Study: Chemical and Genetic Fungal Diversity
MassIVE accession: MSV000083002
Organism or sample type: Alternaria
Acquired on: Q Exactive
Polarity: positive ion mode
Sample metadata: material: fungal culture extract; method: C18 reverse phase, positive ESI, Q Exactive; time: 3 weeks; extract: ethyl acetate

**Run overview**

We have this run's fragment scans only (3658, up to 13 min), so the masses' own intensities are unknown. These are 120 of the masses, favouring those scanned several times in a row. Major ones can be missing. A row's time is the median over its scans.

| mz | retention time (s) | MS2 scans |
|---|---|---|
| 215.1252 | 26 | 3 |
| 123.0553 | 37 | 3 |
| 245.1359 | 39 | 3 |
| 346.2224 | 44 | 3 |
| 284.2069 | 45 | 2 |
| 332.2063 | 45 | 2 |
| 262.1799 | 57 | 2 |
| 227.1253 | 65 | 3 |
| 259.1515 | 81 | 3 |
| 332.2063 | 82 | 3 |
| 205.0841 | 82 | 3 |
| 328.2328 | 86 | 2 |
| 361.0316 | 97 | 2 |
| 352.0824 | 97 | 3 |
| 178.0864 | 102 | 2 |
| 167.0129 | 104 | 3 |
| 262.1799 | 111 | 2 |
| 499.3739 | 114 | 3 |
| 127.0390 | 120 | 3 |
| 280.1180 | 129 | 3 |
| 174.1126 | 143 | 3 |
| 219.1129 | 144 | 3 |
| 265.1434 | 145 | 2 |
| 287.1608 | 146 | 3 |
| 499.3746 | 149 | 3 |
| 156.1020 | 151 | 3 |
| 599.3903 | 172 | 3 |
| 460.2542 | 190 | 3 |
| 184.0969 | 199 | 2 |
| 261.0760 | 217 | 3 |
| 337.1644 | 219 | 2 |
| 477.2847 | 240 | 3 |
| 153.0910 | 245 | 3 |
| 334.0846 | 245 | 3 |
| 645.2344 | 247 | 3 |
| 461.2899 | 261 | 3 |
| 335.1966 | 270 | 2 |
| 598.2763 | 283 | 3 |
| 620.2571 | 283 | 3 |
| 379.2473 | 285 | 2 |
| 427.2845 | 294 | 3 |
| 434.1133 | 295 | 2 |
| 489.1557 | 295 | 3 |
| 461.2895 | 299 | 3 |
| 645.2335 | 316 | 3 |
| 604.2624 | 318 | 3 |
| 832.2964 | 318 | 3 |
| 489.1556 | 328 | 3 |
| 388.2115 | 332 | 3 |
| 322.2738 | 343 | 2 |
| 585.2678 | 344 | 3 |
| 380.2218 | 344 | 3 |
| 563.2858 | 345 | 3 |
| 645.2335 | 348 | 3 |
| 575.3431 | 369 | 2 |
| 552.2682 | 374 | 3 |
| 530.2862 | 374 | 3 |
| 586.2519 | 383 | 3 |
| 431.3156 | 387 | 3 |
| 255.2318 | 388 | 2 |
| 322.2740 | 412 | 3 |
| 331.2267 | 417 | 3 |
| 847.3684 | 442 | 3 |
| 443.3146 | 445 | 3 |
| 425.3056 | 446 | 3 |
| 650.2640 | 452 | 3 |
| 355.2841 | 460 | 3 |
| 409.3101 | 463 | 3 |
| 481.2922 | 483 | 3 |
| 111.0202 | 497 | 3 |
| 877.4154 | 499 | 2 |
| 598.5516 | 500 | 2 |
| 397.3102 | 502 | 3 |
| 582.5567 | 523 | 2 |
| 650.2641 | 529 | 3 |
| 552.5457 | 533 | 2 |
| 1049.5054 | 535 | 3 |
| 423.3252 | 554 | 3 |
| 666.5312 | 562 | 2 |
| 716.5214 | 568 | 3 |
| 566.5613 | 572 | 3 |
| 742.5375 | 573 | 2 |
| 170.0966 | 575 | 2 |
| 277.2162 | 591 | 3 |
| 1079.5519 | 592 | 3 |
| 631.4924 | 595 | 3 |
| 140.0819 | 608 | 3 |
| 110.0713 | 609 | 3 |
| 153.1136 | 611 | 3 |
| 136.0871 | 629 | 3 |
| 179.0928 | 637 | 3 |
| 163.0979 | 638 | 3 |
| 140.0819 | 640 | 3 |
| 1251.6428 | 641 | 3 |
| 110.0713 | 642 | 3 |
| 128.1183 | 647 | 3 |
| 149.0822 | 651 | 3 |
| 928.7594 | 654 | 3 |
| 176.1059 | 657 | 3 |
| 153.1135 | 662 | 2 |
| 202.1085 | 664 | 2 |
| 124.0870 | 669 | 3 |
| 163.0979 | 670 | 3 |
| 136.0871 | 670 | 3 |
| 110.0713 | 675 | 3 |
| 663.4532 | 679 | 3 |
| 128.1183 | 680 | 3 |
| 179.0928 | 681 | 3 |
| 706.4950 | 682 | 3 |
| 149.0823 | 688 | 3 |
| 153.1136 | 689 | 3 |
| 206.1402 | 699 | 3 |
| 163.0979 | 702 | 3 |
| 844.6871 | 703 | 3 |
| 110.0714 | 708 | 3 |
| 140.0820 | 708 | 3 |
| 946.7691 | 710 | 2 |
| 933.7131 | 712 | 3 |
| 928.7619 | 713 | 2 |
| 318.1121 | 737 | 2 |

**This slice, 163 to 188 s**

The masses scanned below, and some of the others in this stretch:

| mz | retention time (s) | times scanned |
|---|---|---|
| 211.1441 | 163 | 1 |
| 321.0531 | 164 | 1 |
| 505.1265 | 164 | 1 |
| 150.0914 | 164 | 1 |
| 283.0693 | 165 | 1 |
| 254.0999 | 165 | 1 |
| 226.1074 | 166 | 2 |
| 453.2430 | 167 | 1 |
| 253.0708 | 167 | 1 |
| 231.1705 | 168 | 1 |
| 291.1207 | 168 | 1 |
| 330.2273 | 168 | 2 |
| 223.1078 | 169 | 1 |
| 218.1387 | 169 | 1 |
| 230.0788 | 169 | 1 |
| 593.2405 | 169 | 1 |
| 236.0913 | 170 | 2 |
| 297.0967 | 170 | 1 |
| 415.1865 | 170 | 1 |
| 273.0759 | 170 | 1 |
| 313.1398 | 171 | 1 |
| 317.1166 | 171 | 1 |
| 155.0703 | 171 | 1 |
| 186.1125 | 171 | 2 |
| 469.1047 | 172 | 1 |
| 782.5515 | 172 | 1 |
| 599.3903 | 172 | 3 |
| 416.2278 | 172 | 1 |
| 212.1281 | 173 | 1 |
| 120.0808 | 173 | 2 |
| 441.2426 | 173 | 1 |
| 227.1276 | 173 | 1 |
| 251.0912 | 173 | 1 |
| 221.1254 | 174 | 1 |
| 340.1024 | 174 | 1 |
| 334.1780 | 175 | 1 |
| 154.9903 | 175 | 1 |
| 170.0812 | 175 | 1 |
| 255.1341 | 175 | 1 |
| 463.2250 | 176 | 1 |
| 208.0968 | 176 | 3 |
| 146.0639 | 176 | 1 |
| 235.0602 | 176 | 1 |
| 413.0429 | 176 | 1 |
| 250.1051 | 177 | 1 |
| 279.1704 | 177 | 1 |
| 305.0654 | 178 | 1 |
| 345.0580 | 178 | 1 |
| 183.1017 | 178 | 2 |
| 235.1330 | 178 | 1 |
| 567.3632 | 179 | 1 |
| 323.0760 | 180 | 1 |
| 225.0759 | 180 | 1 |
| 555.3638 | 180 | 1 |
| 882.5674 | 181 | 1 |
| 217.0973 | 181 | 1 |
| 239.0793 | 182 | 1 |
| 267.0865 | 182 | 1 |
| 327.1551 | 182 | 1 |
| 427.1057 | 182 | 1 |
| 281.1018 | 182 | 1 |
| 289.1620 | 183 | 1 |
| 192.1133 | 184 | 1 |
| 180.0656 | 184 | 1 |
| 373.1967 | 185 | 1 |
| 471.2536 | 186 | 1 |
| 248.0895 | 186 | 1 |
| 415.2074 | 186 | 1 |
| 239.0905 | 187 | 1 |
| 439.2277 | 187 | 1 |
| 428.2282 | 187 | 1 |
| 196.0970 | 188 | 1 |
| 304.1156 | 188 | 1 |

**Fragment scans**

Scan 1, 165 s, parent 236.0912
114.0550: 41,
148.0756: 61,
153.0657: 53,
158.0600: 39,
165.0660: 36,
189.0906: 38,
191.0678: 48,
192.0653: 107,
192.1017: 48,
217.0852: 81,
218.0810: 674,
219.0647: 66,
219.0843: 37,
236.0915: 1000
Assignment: Composition C12H14NO4+; not identified further. Confidence 0.98.
Annotated peaks:
  114.0550 C5H8NO2+
  148.0756 C9H10NO+
  158.0600 C10H8NO+
  192.0653 C10H10NO3+
  192.1017 C11H14NO2+
  218.0810 C12H12NO3+
  219.0647 C12H11O4+
  236.0915 precursor

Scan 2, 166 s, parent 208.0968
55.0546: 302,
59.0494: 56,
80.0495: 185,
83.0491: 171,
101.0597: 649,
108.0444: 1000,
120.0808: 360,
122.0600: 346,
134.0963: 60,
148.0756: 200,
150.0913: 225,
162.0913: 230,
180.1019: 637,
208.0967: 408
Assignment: Composition C11H14NO3+; not identified further. Confidence 0.99.
Candidates, with the chance of each:
  5-[2-formyl-5-(hydroxymethyl)pyrrol-1-yl]pentanoic acid, O=Cc1ccc(CO)n1CCCCC(=O)O as [M+H-H2O]+ (in silico) 6%
  CC(C)C1C(=O)OCc2ccc(C=O)n21 as [M+H]+ 6%
  CC(CC(=O)O)Cn1c(C=O)ccc1CO as [M+H-H2O]+ (in silico) 3%
  not listed 85%
Annotated peaks:
  55.0546 C4H7+
  59.0494 C3H7O+
  80.0495 C5H6N+
  83.0491 C5H7O+
  101.0597 C5H9O2+
  108.0444 C6H6NO+
  120.0808 C8H10N+
  122.0600 C7H8NO+
  134.0963 C9H12N+
  148.0756 C9H10NO+
  150.0913 C9H12NO+
  162.0913 C10H12NO+
  180.1019 C10H14NO2+
  208.0967 precursor

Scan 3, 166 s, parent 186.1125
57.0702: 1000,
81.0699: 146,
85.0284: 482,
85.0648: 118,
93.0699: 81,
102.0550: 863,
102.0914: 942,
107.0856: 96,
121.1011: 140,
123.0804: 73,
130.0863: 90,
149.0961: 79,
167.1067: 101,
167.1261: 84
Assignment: Composition C9H16NO3+; not identified further. Confidence 0.99.
Annotated peaks:
  57.0702 C4H9+
  81.0699 C6H9+
  85.0284 C4H5O2+
  85.0648 C5H9O+
  93.0699 C7H9+
  102.0550 C4H8NO2+
  102.0914 C5H12NO+
  107.0856 C8H11+
  123.0804 C8H11O+
  130.0863 C6H12NO2+

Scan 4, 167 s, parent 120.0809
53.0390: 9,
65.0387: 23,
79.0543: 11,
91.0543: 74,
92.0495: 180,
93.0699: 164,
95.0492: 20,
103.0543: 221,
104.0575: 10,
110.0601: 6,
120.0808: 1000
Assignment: Composition C8H10N+; not identified further. Confidence 1.00.
Annotated peaks:
  65.0387 C5H5+
  79.0543 C6H7+
  91.0543 C7H7+
  92.0495 C6H6N+
  93.0699 C7H9+
  103.0543 C8H7+
  120.0808 precursor

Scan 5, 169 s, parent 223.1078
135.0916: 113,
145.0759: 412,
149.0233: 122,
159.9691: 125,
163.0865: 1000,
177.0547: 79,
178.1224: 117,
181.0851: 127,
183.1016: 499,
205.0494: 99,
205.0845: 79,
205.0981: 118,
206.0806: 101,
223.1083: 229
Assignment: Ion C11H15N2O3+, likely [M+H]+ of C11H14N2O3; structure open. Confidence 0.75.
Annotated peaks:
  135.0916 C8H11N2+
  145.0759 C9H9N2+
  149.0233 C8H5O3+
  163.0865 C9H11N2O+
  177.0547 C10H9O3+
  181.0851 C10H13O3+
  183.1016 C10H15O3+
  205.0981 C11H13N2O2+
  206.0806 C11H12NO3+
  223.1083 precursor

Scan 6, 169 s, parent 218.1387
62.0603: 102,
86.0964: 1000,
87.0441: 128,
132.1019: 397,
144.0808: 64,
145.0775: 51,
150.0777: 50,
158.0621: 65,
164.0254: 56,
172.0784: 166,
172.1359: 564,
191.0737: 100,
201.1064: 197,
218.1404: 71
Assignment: Composition C10H20NO4+; not identified further. Confidence 1.00. Likely class: Carboxylic acids and derivatives.
Annotated peaks:
  62.0603 C2H8NO+
  86.0964 C5H12N+
  87.0441 C4H7O2+
  132.1019 C6H14NO2+
  218.1404 precursor

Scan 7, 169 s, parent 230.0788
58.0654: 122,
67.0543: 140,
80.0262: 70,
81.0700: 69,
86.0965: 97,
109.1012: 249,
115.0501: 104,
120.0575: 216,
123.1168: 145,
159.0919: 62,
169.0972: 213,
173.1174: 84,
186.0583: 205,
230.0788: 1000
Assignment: Composition C11H13NNaO3+; not identified further. This ion alone may not settle the call.

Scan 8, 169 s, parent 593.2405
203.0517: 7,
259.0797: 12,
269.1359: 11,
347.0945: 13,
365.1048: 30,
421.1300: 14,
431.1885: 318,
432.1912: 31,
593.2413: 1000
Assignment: Ion C24H42NaO15+, likely [M+Na]+ of C24H42O15; structure open. Confidence 0.99.
Annotated peaks:
  347.0945 C12H20NaO10+
  365.1048 C12H22NaO11+
  431.1885 C18H32NaO10+
  593.2413 precursor

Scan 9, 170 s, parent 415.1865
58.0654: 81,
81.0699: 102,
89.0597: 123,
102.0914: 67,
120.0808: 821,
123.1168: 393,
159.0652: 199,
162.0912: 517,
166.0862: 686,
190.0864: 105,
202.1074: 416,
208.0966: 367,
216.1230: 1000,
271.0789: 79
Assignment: Tentative composition C22H27N2O6+. Confidence 0.61.
Candidates for C22H26N2O6 [M+H]+, with the chance of each:
  CC(C)Oc1ccccc1OC(=O)NCCC(=O)NC(Cc1ccccc1)C(=O)O (in silico) 11%
  not listed 89%
Annotated peaks:
  58.0654 C3H8N+
  81.0699 C6H9+
  102.0914 C5H12NO+
  120.0808 C8H10N+
  123.1168 C9H15+
  159.0652 C7H11O4+
  162.0912 C10H12NO+
  166.0862 C9H12NO2+
  190.0864 C11H12NO2+
  202.1074 C9H16NO4+
  208.0966 C11H14NO3+
  216.1230 C10H18NO4+

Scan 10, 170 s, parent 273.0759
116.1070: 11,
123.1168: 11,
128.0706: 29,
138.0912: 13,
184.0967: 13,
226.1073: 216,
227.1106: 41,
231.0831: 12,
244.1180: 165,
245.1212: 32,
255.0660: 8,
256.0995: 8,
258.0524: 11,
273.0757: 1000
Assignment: Tentative composition C15H13O5+. This scan alone may not settle the call.

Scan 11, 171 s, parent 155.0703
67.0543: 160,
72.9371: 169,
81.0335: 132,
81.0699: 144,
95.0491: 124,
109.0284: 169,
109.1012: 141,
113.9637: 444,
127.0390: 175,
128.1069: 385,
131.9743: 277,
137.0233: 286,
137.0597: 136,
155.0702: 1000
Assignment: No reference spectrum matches. Formula: undetermined. Losses from the precursor: H2O to 137.0597, C2H4 to 127.0390, C2H6O to 109.0284, C2H2O3 to 81.0699. By mass alone: 127.0390 C6H7O3+, 109.0284 C6H5O2+, 95.0491 C6H7O+, 81.0699 C6H9+, 81.0335 C5H5O+, 67.0543 C5H7+.

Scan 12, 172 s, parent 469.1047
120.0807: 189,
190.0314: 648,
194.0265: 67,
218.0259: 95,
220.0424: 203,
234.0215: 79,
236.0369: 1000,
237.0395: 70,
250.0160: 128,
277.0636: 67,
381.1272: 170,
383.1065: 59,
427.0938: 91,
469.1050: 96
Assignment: Formula C16H17FN8O6S ([M+H]+), rings plus double bonds: 12. No structure assigned.
Annotated peaks:
  120.0807 C8H10N+
  381.1272 C13H17N8O6+
  427.0938 C14H16FN8O5S+
  469.1050 precursor

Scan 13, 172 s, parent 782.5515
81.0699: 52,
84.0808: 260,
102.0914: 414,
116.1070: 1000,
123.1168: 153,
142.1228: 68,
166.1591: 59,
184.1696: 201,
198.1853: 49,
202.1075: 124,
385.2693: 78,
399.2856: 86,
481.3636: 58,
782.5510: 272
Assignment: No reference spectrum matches. Formula: undetermined. By mass alone: 166.1591 C11H20N+, 142.1228 C8H16NO+, 123.1168 C9H15+, 116.1070 C6H14NO+, 102.0914 C5H12NO+, 84.0808 C5H10N+, 81.0699 C6H9+.

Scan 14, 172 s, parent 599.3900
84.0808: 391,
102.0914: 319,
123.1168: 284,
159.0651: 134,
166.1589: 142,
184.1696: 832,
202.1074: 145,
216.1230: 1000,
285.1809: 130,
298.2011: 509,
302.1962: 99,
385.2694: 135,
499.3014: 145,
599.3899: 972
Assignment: Tentative composition C31H55N2O9+. Confidence 0.67.
Annotated peaks:
  84.0808 C5H10N+
  102.0914 C5H12NO+
  123.1168 C9H15+
  159.0651 C7H11O4+
  166.1589 C11H20N+
  184.1696 C11H22NO+
  202.1074 C9H16NO4+
  216.1230 C10H18NO4+
  285.1809 C14H25N2O4+
  298.2011 C16H28NO4+
  302.1962 C15H28NO5+
  385.2694 C20H37N2O5+
  499.3014 C25H43N2O8+
  599.3899 precursor

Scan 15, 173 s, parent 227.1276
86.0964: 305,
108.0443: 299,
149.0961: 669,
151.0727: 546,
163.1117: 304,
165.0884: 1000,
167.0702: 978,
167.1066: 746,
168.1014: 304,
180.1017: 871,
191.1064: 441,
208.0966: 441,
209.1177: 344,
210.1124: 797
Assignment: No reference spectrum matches. Formula: undetermined. Losses from the precursor: H2O to 209.1177, 2 H2O to 191.1064, C2H4O2 to 167.1066, CH2O2 + H2O to 163.1117. By mass alone: 163.1117 C11H15O+, 149.0961 C10H13O+, 86.0964 C5H12N+.

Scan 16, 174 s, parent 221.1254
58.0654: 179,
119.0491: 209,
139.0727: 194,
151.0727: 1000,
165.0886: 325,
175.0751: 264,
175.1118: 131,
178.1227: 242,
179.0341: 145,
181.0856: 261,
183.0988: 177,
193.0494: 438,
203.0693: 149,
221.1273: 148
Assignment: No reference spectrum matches. Formula: undetermined. By mass alone: 58.0654 C3H8N+.

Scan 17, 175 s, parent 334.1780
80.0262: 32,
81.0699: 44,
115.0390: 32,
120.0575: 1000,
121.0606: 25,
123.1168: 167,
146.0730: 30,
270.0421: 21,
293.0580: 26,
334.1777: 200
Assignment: Ion C16H29ClNO4+, likely [M+H]+ of C16H28ClNO4; structure open. Confidence 0.77.
Candidates for C16H28ClNO4 [M+H]+, with the chance of each:
  CC1(C)CC(OC(=O)CCCC(=O)O)CC(C)(C)N1CCCl (in silico) 14%
  not listed 86%
Annotated peaks:
  81.0699 C6H9+
  120.0575 C5H11ClN+
  123.1168 C9H15+
  334.1777 precursor

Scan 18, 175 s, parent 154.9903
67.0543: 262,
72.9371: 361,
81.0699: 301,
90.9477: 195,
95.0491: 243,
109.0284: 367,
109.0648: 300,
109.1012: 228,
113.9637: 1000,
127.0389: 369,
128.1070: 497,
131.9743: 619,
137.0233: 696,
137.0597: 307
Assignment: Likely iron adduct ion: FeC4H7N2O+. Confidence 0.93.

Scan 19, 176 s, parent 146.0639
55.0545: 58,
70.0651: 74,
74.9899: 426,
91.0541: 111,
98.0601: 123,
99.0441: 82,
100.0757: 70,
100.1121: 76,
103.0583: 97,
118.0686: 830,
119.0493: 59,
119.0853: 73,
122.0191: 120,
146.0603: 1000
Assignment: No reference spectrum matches. Formula: undetermined. Losses from the precursor: CO to 118.0686, HNCO to 103.0583, CH4S to 98.0601. By mass alone: 100.0757 C5H10NO+, 98.0601 C5H8NO+, 70.0651 C4H8N+, 55.0545 C4H7+.

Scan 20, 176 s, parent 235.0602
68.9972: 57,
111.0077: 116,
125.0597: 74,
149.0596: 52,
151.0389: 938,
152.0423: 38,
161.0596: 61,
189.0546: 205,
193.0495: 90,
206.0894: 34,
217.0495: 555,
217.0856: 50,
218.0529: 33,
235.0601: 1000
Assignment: Ion C12H11O5+, likely [M+H]+ of C12H10O5; structure open. Confidence 0.86.
Candidates for C12H10O5 [M+H]+, with the chance of each:
  6-(2,4-dihydroxy-6-methylphenyl)-4-hydroxypyran-2-one, Cc1cc(O)cc(O)c1-c1cc(O)cc(=O)o1 37%
  3-acetyl-4,7-dihydroxy-5-methylchromen-2-one, CC(=O)c1c(O)c2c(C)cc(O)cc2oc1=O 12%
  6-[(3,5-dihydroxyphenyl)methyl]-4-hydroxypyran-2-one, O=c1cc(O)cc(Cc2cc(O)cc(O)c2)o1 3%
  not listed 48%
Annotated peaks:
  68.9972 C3HO2+
  111.0077 C5H3O3+
  149.0596 C9H9O2+
  151.0389 C8H7O3+
  161.0596 C10H9O2+
  189.0546 C11H9O3+
  193.0495 C10H9O4+
  217.0495 C12H9O4+
  235.0601 precursor

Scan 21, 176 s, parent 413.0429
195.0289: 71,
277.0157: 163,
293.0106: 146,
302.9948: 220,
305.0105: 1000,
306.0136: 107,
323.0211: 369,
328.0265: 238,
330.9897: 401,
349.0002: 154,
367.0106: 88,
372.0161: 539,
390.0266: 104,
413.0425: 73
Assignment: Likely iron adduct ion: FeC18H17N2O6+. Confidence 0.66.

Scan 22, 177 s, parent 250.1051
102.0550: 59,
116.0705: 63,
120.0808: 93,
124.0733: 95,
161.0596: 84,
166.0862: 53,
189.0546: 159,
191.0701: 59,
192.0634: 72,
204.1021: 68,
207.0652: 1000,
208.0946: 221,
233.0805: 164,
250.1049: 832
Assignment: Tentative composition C11H17NNaO4+. This scan alone may not settle the call.

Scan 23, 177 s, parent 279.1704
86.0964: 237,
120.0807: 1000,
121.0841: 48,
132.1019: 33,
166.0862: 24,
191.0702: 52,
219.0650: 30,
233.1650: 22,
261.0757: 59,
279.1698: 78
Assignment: Tentatively H-Phe-Leu-OH, CC(C)CC(NC(=O)C(N)Cc1ccccc1)C(=O)O or a related isomer (C15H22N2O3, [M+H]+). Confidence 0.55. Likely class: Carboxylic acids and derivatives.
Annotated peaks:
  86.0964 C5H12N+
  120.0807 C8H10N+
  191.0702 C11H11O3+
  279.1698 precursor

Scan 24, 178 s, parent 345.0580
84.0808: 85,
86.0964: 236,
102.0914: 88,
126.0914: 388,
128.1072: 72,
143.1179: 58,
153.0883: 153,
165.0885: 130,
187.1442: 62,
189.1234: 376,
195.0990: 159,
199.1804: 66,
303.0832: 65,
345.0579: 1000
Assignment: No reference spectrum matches. Formula: undetermined. By mass alone: 143.1179 C7H15N2O+, 128.1072 C7H14NO+, 126.0914 C7H12NO+, 102.0914 C5H12NO+, 86.0964 C5H12N+, 84.0808 C5H10N+.

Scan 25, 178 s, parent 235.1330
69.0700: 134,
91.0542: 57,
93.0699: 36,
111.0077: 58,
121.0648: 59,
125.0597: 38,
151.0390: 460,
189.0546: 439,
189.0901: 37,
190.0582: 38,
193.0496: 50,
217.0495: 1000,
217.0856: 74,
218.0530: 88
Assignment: Ion C14H19O3+, likely [M+H]+ of C14H18O3; structure open. Much of the strong signal is not assigned to this ion.

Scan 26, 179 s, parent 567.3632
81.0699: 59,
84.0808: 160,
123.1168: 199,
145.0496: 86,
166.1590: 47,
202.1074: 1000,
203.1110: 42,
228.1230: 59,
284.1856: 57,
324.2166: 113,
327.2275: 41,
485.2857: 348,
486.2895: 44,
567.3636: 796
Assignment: Ion C30H51N2O8+, likely [M+H]+ of C30H50N2O8; structure open. Confidence 0.89.
Annotated peaks:
  81.0699 C6H9+
  84.0808 C5H10N+
  123.1168 C9H15+
  145.0496 C6H9O4+
  166.1590 C11H20N+
  202.1074 C9H16NO4+
  228.1230 C11H18NO4+
  284.1856 C15H26NO4+
  324.2166 C18H30NO4+
  327.2275 C17H31N2O4+
  485.2857 C24H41N2O8+
  567.3636 precursor

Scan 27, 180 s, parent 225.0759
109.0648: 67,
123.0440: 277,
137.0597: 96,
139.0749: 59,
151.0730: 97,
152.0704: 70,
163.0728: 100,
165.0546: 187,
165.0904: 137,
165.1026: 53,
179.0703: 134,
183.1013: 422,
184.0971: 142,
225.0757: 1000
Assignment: Ion C11H13O5+, likely [M+H]+ of C11H12O5; structure open. Confidence 0.76.
Annotated peaks:
  109.0648 C7H9O+
  123.0440 C7H7O2+
  137.0597 C8H9O2+
  139.0749 C8H11O2+
  165.0546 C9H9O3+
  179.0703 C10H11O3+
  225.0757 precursor

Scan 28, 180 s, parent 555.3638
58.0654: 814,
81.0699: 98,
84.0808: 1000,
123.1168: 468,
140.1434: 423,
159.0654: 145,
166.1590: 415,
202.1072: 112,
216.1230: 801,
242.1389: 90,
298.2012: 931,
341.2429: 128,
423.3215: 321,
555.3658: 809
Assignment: Ion C29H51N2O8+, likely [M+H]+ of C29H50N2O8; structure open. Confidence 0.90.
Annotated peaks:
  58.0654 C3H8N+
  81.0699 C6H9+
  84.0808 C5H10N+
  123.1168 C9H15+
  140.1434 C9H18N+
  159.0654 C7H11O4+
  166.1590 C11H20N+
  202.1072 C9H16NO4+
  216.1230 C10H18NO4+
  242.1389 C12H20NO4+
  298.2012 C16H28NO4+
  341.2429 C18H33N2O4+
  423.3215 C24H43N2O4+
  555.3658 precursor

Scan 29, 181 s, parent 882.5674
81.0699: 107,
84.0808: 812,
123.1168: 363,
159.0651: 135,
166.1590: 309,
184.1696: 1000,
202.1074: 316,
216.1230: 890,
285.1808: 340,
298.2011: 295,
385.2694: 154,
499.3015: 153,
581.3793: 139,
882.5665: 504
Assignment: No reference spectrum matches. Formula: undetermined. By mass alone: 166.1590 C11H20N+, 159.0651 C7H11O4+, 123.1168 C9H15+, 84.0808 C5H10N+, 81.0699 C6H9+.

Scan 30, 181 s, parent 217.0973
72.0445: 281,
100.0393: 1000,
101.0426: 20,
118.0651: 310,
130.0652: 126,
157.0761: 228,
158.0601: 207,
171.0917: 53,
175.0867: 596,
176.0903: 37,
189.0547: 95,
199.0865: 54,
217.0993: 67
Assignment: Likely N-Acetyl-beta-oxotryptamine, CC(=O)NCC(=O)c1c[nH]c2ccccc12 (C12H12N2O2, [M+H]+). Confidence 0.70. Likely class: Indoles and derivatives.
Candidates for C12H12N2O2 [M+H]+, with the chance of each:
  N-Acetyl-beta-oxotryptamine, CC(=O)NCC(=O)c1c[nH]c2ccccc12 70%
  N-[(1S)-1-(1H-indol-3-yl)-2-oxoethyl]acetamide, CC(=O)NC(C=O)c1c[nH]c2ccccc12 4%
  not listed 26%
Annotated peaks:
  72.0445 C3H6NO+
  100.0393 C4H6NO2+ (piece *C(=O)CNC(C)=O)
  118.0651 C8H8N+ (piece *c1c[nH]c2ccccc12)
  130.0652 C9H8N+ indolylmethyl (quinolinium)
  157.0761 C10H9N2+
  158.0601 C10H8NO+ (piece *CC(=O)c1c[nH]c2ccccc12)
  171.0917 C11H11N2+
  175.0867 C10H11N2O+
  199.0865 C12H11N2O+
  217.0993 precursor

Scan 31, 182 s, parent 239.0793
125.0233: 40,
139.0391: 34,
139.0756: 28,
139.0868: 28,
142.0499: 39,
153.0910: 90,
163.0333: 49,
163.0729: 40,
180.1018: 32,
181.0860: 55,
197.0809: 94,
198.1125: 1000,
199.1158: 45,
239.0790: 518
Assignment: Appears at about the same time as scan 30, and the two masses fit one molecule, C12H12N2O2, as [M+H]+ there and [M+Na]+ here. So this ion is probably C12H12N2NaO2+.

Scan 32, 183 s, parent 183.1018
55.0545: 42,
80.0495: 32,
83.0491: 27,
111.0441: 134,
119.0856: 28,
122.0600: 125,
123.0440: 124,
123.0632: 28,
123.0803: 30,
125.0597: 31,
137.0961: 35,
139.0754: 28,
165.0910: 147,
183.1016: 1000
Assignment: Ion C10H15O3+, likely [M+H]+ of C10H14O3; structure open. Confidence 0.84.
Annotated peaks:
  55.0545 C4H7+
  83.0491 C5H7O+
  111.0441 C6H7O2+
  119.0856 C9H11+
  123.0440 C7H7O2+
  123.0803 C8H11O+
  125.0597 C7H9O2+
  137.0961 C9H13O+
  139.0754 C8H11O2+
  165.0910 C10H13O2+
  183.1016 precursor

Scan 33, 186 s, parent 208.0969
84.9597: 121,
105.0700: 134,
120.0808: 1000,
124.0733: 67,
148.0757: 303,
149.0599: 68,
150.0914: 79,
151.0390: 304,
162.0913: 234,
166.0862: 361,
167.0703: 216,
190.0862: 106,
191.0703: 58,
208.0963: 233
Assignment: Likely N-acetylphenylalanine, CC(=O)NC(Cc1ccccc1)C(=O)O (C11H13NO3, [M+H]+). Confidence 0.79. Likely class: Carboxylic acids and derivatives.
Candidates for C11H13NO3 [M+H]+, with the chance of each:
  N-acetylphenylalanine, CC(=O)NC(Cc1ccccc1)C(=O)O 79%
  not listed 21%
Annotated peaks:
  105.0700 C8H9+
  120.0808 C8H10N+ phenylalanine immonium
  148.0757 C9H10NO+
  149.0599 C9H9O2+ (piece *C(Cc1ccccc1)C(=O)O)
  150.0914 C9H12NO+
  151.0390 C8H7O3+
  162.0913 C10H12NO+
  166.0862 C9H12NO2+
  167.0703 C9H11O3+
  190.0862 C11H12NO2+
  191.0703 C11H11O3+
  208.0963 precursor

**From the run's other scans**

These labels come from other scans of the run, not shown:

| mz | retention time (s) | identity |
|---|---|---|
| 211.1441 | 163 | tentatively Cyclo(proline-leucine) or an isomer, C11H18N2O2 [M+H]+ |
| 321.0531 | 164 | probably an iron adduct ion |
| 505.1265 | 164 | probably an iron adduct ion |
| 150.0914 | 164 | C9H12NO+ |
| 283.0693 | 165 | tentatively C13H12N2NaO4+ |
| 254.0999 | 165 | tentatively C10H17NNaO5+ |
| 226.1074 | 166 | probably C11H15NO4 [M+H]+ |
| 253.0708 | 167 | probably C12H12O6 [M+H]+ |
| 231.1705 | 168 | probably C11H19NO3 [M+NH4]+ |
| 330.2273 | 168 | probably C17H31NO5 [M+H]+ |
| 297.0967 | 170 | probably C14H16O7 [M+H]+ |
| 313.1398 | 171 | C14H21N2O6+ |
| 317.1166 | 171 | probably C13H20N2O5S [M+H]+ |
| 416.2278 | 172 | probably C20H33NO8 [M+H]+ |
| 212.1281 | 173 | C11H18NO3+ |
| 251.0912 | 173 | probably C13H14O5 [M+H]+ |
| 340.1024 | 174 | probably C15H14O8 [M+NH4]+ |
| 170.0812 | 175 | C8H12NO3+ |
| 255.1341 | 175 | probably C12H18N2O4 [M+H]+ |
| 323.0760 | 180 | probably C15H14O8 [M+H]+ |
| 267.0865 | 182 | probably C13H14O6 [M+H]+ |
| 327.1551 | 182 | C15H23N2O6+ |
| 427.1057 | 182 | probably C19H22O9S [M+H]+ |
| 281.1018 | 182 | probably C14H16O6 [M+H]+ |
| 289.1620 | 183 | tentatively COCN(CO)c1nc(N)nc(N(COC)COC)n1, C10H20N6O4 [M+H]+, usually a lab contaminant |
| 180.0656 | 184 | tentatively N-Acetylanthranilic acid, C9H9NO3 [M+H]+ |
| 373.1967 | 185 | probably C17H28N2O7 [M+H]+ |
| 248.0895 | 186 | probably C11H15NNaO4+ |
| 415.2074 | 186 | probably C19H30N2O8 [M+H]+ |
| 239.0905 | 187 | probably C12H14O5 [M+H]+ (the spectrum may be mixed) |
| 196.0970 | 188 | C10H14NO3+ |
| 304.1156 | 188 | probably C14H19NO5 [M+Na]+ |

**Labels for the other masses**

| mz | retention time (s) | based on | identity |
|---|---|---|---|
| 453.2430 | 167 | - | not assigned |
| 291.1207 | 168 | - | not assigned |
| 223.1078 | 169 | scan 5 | probably C11H14N2O3 [M+H]+ |
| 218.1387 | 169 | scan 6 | C10H20NO4+ |
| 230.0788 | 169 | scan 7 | probably C11H13NNaO3+ |
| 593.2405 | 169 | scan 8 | probably C24H42O15 [M+Na]+ |
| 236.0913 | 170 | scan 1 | C12H14NO4+ |
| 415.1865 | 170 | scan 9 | tentatively C22H27N2O6+ |
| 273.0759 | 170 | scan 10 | tentatively C15H13O5+ |
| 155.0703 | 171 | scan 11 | not assigned |
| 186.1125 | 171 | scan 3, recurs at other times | C9H16NO3+ (perhaps background, or a peak's tail) |
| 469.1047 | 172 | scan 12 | probably C16H17FN8O6S [M+H]+ |
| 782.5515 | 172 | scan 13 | not assigned |
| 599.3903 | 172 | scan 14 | tentatively C31H55N2O9+ |
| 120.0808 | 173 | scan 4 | C8H10N+ |
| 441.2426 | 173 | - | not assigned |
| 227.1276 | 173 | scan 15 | not assigned |
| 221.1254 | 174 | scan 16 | not assigned |
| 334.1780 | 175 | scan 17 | probably C16H28ClNO4 [M+H]+ |
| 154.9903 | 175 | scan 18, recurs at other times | probably an iron adduct ion (perhaps background, or a peak's tail) |
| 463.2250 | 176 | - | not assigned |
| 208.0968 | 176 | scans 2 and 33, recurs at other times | likely N-acetylphenylalanine, C11H13NO3 [M+H]+ (perhaps background, or a peak's tail) |
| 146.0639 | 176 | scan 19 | not assigned |
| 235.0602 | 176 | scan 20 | probably C12H10O5 [M+H]+ |
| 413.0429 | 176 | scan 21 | probably an iron adduct ion |
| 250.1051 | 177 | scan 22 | tentatively C11H17NNaO4+ |
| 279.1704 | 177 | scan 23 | tentatively H-Phe-Leu-OH or an isomer, C15H22N2O3 [M+H]+ |
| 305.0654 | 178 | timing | probably [M+H-H2O]+ of the molecule that gives 323.0760 (C15H14O8) |
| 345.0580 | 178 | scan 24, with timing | probably [M+Na]+ of the molecule that gives 323.0760 (C15H14O8) |
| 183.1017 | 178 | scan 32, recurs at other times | probably C10H14O3 [M+H]+ (perhaps background, or a peak's tail) |
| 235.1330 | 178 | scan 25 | probably C14H18O3 [M+H]+ (the spectrum may be mixed) |
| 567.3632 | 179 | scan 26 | probably C30H50N2O8 [M+H]+ |
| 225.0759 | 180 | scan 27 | probably C11H12O5 [M+H]+ |
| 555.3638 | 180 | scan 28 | probably C29H50N2O8 [M+H]+ |
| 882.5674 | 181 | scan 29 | not assigned |
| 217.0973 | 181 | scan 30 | likely N-Acetyl-beta-oxotryptamine, C12H12N2O2 [M+H]+ |
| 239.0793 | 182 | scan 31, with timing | probably [M+Na]+ of the molecule that gives 217.0973 (likely N-Acetyl-beta-oxotryptamine) |
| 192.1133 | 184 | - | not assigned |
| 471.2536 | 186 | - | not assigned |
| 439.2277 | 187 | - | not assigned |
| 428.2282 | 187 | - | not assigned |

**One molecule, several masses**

- At 180 s, 3 masses probably come from one molecule, C15H14O8: 323.0760 [M+H]+, 345.0580 [M+Na]+ and 305.0654 [M+H-H2O]+.
- At 181 s, 2 masses probably come from one molecule, likely N-Acetyl-beta-oxotryptamine (C12H12N2O2): 217.0973 [M+H]+ and 239.0793 [M+Na]+.